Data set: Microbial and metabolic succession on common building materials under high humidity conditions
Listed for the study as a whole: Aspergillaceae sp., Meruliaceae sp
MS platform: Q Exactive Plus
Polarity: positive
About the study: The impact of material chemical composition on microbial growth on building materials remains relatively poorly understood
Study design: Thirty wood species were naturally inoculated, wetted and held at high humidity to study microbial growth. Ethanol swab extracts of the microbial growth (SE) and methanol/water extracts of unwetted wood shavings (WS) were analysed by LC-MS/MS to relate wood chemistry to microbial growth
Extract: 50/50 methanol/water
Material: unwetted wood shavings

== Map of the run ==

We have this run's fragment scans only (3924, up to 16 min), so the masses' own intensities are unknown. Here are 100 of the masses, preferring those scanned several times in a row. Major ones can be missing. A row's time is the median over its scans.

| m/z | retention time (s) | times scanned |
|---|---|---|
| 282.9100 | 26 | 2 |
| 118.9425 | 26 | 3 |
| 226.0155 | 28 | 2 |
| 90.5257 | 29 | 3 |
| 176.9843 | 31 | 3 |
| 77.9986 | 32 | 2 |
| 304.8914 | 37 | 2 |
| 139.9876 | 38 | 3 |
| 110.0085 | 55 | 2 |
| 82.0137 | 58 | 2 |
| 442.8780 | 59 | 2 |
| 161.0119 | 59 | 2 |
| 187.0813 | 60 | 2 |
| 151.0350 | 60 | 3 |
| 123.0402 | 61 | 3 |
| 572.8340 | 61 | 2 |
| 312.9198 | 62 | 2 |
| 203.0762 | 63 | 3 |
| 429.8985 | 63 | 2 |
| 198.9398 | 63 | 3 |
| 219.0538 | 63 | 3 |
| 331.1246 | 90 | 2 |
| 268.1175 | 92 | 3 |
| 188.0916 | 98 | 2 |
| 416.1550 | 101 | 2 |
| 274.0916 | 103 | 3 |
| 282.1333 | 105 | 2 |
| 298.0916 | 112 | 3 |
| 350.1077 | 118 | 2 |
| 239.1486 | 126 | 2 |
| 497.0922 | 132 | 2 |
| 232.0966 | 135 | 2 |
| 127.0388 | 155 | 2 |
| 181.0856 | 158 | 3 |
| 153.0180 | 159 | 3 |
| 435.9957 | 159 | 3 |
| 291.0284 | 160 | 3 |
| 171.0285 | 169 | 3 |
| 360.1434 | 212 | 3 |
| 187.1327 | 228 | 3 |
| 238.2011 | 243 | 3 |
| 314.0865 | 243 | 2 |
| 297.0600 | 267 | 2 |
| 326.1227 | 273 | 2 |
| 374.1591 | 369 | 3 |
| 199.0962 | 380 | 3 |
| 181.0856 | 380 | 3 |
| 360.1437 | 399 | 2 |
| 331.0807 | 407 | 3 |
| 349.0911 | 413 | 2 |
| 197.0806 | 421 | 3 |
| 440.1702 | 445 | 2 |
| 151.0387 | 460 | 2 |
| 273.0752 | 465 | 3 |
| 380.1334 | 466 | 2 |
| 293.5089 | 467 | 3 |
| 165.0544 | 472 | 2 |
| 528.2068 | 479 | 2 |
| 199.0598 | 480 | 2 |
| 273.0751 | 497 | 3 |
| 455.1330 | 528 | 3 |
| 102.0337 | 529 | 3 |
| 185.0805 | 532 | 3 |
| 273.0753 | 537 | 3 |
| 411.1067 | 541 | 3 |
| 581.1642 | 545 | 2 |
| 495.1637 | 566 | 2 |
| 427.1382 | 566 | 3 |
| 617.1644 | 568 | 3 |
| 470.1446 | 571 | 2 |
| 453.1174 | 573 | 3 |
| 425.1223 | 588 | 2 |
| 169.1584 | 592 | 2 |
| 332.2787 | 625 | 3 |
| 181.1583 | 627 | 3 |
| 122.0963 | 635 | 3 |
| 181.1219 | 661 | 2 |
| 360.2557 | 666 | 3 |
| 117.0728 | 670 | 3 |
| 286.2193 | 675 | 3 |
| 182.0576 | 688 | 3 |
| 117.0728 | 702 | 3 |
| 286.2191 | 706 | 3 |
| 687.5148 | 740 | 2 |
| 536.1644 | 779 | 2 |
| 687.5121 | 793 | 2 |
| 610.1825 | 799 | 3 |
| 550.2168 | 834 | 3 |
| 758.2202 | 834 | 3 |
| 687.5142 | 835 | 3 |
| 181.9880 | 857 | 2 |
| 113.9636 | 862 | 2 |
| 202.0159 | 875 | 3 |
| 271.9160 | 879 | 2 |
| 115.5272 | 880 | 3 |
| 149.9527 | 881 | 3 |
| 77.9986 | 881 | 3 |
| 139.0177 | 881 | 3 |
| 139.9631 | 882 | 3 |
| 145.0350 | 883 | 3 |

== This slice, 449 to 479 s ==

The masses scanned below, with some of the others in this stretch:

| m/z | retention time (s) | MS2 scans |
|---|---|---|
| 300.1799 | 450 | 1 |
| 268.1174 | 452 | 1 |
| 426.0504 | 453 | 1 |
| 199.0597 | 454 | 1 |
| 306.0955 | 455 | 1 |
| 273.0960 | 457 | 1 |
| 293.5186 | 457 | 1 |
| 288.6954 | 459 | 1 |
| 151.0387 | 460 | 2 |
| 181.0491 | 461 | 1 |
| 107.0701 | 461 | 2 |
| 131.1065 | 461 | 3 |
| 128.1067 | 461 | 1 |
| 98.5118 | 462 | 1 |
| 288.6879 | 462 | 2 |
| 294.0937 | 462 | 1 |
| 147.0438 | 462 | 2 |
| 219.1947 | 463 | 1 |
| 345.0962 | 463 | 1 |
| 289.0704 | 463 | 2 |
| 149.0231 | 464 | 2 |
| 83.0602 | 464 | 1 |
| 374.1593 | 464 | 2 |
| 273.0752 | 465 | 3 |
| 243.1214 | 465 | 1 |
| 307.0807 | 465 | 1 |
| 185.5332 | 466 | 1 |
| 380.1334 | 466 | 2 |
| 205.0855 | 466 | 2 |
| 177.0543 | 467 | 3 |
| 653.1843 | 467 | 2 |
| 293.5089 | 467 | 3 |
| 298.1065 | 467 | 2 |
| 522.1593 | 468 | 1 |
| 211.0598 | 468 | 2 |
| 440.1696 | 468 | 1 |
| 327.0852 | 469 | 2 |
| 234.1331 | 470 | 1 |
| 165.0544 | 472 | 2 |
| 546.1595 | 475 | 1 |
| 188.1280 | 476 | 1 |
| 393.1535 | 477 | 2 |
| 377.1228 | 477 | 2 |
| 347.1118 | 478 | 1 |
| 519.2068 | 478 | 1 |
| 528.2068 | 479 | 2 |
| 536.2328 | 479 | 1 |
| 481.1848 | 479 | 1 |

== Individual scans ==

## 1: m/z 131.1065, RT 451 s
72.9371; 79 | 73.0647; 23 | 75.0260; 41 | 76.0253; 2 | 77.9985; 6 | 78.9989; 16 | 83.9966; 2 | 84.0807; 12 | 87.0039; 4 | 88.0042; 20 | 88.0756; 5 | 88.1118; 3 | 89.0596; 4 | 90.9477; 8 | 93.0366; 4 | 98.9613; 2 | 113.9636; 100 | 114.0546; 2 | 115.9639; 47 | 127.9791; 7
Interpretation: Low-mass fragments fit 84.0807 C5H10N+, 73.0647 C4H9O+. Formula: undetermined. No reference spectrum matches.

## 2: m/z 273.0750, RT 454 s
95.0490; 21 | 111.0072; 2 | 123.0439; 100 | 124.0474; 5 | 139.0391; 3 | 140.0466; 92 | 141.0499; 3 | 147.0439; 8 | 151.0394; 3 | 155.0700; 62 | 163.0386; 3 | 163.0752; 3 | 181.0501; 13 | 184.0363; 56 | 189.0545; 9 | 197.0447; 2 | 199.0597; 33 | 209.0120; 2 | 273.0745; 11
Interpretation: Composition C15H13O5+; not identified further.
Peak assignments:
- 95.0490 C6H7O+
- 123.0439 C7H7O2+
- 140.0466 C7H8O3+•
- 147.0439 C9H7O2+
- 181.0501 C9H9O4+ loss of C6H4O
- 184.0363 C8H8O5+•
- 189.0545 C11H9O3+ loss of C4H4O2
- 273.0745 C15H13O5+ precursor
Chance of each structure:
- epicatechin, Oc1cc(O)c2c(c1)OC(c1ccc(O)c(O)c1)C(O)C2 as [M+H-H2O]+: 11%
- Oc1ccc2c(c1)OCC1c3c(O)cc(O)cc3OC21 as [M+H]+ (in silico): 5%
- something else: 84%

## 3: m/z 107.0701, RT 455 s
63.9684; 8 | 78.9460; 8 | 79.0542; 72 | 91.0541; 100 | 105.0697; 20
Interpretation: Likely formula C4H10O3 ([M+H]+, ion C4H11O3+). Some main peaks are unassigned, so the spectrum may be mixed.

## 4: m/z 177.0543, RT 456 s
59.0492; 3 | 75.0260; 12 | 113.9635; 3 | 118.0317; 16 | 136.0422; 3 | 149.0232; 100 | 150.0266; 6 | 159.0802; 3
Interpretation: [M+H-H2O]+ of C10H10O4; probably Monoethyl phthalate, CCOC(=O)c1ccccc1C(=O)O or a near isomer.
Peak assignments:
- 149.0232 C8H5O3+ loss of C2H4
Chance of each structure for C10H10O4 [M+H-H2O]+:
- Monoethyl phthalate, CCOC(=O)c1ccccc1C(=O)O: 37%
- something else: 63%

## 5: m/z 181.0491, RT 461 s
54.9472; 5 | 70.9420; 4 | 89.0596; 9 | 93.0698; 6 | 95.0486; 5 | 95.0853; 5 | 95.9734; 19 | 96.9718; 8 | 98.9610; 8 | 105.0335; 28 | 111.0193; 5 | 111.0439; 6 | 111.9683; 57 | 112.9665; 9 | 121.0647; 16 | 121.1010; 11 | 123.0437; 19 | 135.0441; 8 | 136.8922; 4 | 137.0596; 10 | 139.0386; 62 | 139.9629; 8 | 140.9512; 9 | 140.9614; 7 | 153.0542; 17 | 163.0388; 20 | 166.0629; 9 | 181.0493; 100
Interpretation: Composition C9H9O4+; not identified further.
Peak assignments:
- 93.0698 C7H9+ loss of C2O4
- 95.0486 C6H7O+ loss of C3H2O3
- 105.0335 C7H5O+ loss of C2H4O3
- 111.0439 C6H7O2+ loss of C3H2O2
- 123.0437 C7H7O2+ loss of C2H2O2
- 135.0441 C8H7O2+ loss of CH2O2
- 137.0596 C8H9O2+ loss of CO2
- 139.0386 C7H7O3+ loss of C2H2O
- 153.0542 C8H9O3+ loss of CO
- 163.0388 C9H7O3+ loss of H2O
- 181.0493 C9H9O4+ precursor

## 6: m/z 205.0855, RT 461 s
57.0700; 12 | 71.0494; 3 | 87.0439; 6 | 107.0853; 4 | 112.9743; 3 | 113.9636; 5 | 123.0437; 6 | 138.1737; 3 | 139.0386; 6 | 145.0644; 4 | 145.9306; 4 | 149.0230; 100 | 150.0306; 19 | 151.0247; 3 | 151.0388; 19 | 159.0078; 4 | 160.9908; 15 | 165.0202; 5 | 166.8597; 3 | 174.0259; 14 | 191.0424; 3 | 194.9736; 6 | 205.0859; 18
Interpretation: Likely formula C12H12O3 ([M+H]+, ion C12H13O3+).
Peak assignments:
- 57.0700 C4H9+
- 87.0439 C4H7O2+
- 107.0853 C8H11+ loss of C4H2O3
- 123.0437 C7H7O2+ loss of C5H6O
- 139.0386 C7H7O3+ loss of C5H6
- 145.0644 C10H9O+ loss of C2H4O2
- 149.0230 C8H5O3+ loss of C4H8
- 150.0306 C8H6O3+•
- 151.0388 C8H7O3+ loss of C4H6
- 205.0859 C12H13O3+ precursor

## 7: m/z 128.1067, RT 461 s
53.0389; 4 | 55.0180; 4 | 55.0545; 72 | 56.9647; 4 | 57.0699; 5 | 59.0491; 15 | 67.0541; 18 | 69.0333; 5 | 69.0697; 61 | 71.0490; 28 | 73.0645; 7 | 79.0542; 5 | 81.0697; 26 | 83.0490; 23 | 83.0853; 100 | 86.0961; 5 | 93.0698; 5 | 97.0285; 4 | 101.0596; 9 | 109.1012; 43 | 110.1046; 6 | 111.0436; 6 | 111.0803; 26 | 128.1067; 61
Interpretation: Composition C7H14NO+; not identified further.
Peak assignments:
- 53.0389 C4H5+ loss of C3H9NO
- 55.0180 C3H3O+ loss of C4H11N
- 55.0545 C4H7+ loss of C3H7NO
- 57.0699 C4H9+ loss of C3H5NO
- 59.0491 C3H7O+ loss of C4H7N
- 67.0541 C5H7+ loss of C2H7NO
- 69.0333 C4H5O+ loss of C3H9N
- 69.0697 C5H9+ loss of C2H5NO
- 71.0490 C4H7O+ loss of C3H7N
- 73.0645 C4H9O+ loss of C3H5N
- 79.0542 C6H7+
- 81.0697 C6H9+ loss of CH5NO
- 83.0490 C5H7O+ loss of C2H7N
- 83.0853 C6H11+ loss of CH3NO
- 86.0961 C5H12N+ loss of C2H2O
- 93.0698 C7H9+ loss of H2O + NH3
- 111.0803 C7H11O+ loss of NH3
- 128.1067 C7H14NO+ precursor

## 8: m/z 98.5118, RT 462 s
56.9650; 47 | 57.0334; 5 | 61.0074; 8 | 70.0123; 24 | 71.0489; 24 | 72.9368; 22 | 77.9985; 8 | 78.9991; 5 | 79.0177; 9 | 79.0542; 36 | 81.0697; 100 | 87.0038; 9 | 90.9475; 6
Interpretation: Formula: undetermined. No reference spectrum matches.

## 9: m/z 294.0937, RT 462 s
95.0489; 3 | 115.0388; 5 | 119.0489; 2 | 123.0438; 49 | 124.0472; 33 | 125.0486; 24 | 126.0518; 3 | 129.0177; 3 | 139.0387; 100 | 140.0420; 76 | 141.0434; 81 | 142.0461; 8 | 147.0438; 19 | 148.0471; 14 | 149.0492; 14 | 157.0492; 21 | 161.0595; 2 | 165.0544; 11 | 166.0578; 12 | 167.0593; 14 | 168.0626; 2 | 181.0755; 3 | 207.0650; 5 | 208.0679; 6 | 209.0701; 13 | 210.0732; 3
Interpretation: Low-mass fragments fit 139.0387 C7H7O3+, 123.0438 C7H7O2+. Formula: undetermined. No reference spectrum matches.

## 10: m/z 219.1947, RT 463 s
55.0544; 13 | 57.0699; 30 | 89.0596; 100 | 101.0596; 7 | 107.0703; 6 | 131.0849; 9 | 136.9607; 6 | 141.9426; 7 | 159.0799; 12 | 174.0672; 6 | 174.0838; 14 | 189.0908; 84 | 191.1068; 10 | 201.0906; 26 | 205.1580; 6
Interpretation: Likely formula C12H26O3 ([M+H]+, ion C12H27O3+).
Peak assignments:
- 55.0544 C4H7+
- 57.0699 C4H9+
- 101.0596 C5H9O2+
- 107.0703 C4H11O3+

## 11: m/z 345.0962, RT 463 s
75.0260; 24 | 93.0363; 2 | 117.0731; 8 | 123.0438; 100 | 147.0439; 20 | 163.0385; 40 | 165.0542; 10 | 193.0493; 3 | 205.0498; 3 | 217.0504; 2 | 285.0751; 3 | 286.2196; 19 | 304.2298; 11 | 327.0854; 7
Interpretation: Likely formula C18H16O7 ([M+H]+, ion C18H17O7+).
Peak assignments:
- 123.0438 C7H7O2+
- 147.0439 C9H7O2+
- 163.0385 C9H7O3+
- 165.0542 C9H9O3+
- 327.0854 C18H15O6+ loss of H2O

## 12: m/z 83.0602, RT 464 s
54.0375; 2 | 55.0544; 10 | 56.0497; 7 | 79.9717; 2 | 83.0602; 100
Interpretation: Likely formula C4H6N2 ([M+H]+, ion C4H7N2+).

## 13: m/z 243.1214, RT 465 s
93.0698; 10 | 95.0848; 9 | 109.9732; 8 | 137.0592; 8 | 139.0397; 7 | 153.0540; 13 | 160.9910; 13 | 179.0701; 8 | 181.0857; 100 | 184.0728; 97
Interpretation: Low-mass fragments fit 95.0848 C7H11+, 93.0698 C7H9+. Tentative formulas, best first: C12H19O5+, score 0.39. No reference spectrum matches.

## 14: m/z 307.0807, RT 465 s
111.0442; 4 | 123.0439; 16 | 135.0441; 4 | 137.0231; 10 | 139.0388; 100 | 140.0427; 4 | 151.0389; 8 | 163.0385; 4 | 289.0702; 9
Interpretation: Likely formula C15H14O7 ([M+H]+, ion C15H15O7+).
Peak assignments:
- 123.0439 C7H7O2+
- 135.0441 C8H7O2+
- 137.0231 C7H5O3+
- 139.0388 C7H7O3+
- 151.0389 C8H7O3+
- 163.0385 C9H7O3+
- 289.0702 C15H13O6+ loss of H2O
Chance of each structure for C15H14O7 [M+H]+:
- 2-(3,4-dihydroxyphenyl)-2,4-dihydrochromene-3,3,5,7-tetrol, Oc1cc(O)c2c(c1)OC(c1ccc(O)c(O)c1)C(O)(O)C2: 7%
- Epigallocatechin, Oc1cc(O)c2c(c1)OC(c1cc(O)c(O)c(O)c1)C(O)C2: 6%
- something else: 87%

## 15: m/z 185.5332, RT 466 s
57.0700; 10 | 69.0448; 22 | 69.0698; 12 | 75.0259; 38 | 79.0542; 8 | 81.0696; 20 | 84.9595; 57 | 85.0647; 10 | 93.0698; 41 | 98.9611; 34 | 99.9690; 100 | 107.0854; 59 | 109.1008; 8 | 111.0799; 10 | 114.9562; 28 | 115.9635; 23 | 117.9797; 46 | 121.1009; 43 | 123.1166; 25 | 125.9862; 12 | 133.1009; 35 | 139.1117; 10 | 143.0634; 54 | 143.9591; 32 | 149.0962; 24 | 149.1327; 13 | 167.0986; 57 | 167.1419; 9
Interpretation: Formula: undetermined. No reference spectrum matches.

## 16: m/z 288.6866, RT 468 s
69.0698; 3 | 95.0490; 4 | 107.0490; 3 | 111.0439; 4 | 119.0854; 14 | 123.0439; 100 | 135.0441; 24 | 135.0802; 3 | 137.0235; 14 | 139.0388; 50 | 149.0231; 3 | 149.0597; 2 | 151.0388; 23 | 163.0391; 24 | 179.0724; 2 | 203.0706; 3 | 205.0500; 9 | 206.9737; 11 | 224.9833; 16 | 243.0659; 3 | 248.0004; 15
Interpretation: Formula: undetermined. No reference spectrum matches.

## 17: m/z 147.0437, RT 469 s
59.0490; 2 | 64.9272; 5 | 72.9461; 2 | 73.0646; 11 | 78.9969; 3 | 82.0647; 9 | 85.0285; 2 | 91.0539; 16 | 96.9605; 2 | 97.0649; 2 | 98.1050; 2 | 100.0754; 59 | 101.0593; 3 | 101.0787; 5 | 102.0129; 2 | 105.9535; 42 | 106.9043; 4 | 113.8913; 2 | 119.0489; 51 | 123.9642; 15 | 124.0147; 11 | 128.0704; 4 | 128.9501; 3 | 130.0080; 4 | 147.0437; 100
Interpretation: Composition C9H7O2+; not identified further.

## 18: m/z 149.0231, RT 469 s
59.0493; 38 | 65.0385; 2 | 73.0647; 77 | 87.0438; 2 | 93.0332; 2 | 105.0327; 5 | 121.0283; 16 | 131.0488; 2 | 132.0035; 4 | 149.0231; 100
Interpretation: Tentative composition C8H5O3+. May be an in-source fragment.

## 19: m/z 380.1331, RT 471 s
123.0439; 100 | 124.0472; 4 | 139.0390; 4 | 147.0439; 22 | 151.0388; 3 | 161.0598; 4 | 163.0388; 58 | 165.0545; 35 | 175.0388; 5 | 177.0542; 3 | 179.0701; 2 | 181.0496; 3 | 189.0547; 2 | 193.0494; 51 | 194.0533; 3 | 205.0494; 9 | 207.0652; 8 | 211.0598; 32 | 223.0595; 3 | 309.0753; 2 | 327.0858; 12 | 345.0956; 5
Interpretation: Likely formula C18H18O8 ([M+NH4]+, ion C18H22NO8+).
Peak assignments:
- 123.0439 C7H7O2+
- 147.0439 C9H7O2+
- 163.0388 C9H7O3+
- 165.0545 C9H9O3+
- 175.0388 C10H7O3+
- 193.0494 C10H9O4+
- 205.0494 C11H9O4+
- 207.0652 C11H11O4+
- 211.0598 C10H11O5+
- 327.0858 C18H15O6+ loss of 2 H2O + NH3
- 345.0956 C18H17O7+ loss of H2O + NH3

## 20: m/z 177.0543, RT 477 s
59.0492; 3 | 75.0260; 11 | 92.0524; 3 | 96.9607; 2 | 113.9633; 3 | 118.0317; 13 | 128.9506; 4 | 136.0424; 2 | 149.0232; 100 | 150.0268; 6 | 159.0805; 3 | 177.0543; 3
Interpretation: [M+H-H2O]+ of C10H10O4; probably Monoethyl phthalate, CCOC(=O)c1ccccc1C(=O)O or a near isomer.
Peak assignments:
- 149.0232 C8H5O3+ loss of C2H4
- 177.0543 C10H9O3+ precursor
Chance of each structure for C10H10O4 [M+H-H2O]+:
- Monoethyl phthalate, CCOC(=O)c1ccccc1C(=O)O: 19%
- something else: 81%

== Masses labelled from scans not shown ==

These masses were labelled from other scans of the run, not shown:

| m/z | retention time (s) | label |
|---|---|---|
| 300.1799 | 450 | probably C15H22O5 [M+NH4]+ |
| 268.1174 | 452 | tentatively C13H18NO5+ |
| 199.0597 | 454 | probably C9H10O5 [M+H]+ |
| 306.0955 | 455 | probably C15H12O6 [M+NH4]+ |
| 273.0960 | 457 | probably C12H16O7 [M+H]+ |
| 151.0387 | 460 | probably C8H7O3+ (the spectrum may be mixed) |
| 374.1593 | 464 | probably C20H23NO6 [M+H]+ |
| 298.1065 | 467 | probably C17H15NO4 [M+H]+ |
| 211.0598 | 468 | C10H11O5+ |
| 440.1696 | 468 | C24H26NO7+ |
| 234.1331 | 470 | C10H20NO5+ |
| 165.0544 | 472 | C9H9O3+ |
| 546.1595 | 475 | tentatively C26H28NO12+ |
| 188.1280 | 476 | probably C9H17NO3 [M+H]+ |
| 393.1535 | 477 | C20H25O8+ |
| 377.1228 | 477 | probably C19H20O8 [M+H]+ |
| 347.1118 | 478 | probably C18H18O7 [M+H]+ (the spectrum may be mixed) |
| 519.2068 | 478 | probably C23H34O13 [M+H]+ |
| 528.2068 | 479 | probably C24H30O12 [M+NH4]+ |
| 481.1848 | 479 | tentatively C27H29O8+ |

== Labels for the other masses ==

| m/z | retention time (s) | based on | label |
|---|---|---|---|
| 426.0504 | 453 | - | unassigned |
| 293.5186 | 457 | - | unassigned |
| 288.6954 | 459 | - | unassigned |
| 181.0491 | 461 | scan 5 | C9H9O4+ |
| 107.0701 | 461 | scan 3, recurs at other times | probably C4H10O3 [M+H]+ (the spectrum may be mixed) (perhaps background, or a peak's tail) |
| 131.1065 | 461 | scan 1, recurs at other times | unassigned (perhaps background, or a peak's tail) |
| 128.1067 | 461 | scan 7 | C7H14NO+ |
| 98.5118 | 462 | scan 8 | unassigned |
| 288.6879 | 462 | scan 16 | unassigned |
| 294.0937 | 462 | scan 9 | unassigned |
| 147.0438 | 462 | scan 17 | probably C9H7O2+ |
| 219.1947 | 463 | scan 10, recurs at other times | probably C12H26O3 [M+H]+ (perhaps background, or a peak's tail) |
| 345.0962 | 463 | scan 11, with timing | probably [M+H-H2O]+ of the molecule that gives 380.1334 (C18H18O8) |
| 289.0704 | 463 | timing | probably [M+H-H2O]+ of the molecule that gives 307.0807 (C15H14O7) |
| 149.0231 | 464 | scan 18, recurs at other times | tentatively C8H5O3+ (perhaps background, or a peak's tail) |
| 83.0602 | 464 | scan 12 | probably C4H6N2 [M+H]+ |
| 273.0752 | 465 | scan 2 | C15H13O5+ |
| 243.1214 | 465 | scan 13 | unassigned |
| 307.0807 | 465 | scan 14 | probably C15H14O7 [M+H]+ |
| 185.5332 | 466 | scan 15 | unassigned |
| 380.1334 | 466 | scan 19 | probably C18H18O8 [M+NH4]+ |
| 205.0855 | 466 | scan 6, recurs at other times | probably C12H12O3 [M+H]+ (perhaps background, or a peak's tail) |
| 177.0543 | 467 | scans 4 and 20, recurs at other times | likely Monoethyl phthalate or an isomer, C10H10O4 [M+H-H2O]+, usually a lab contaminant (perhaps background, or a peak's tail) |
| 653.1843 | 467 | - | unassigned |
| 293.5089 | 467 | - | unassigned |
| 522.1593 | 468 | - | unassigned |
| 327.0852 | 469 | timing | probably [M+H-2H2O]+ of the molecule that gives 380.1334 (C18H18O8) |
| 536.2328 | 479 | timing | probably [M+NH4]+ of the molecule that gives 519.2068 (C23H34O13) |

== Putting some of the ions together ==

- At 465 s, 2 masses probably come from one molecule, C15H14O7: 307.0807 [M+H]+ and 289.0704 [M+H-H2O]+.
- At 466 s, 3 masses probably come from one molecule, C18H18O8: 380.1334 [M+NH4]+, 345.0962 [M+H-H2O]+ and 327.0852 [M+H-2H2O]+.
- At 478 s, 2 masses probably come from one molecule, C23H34O13: 519.2068 [M+H]+ and 536.2328 [M+NH4]+.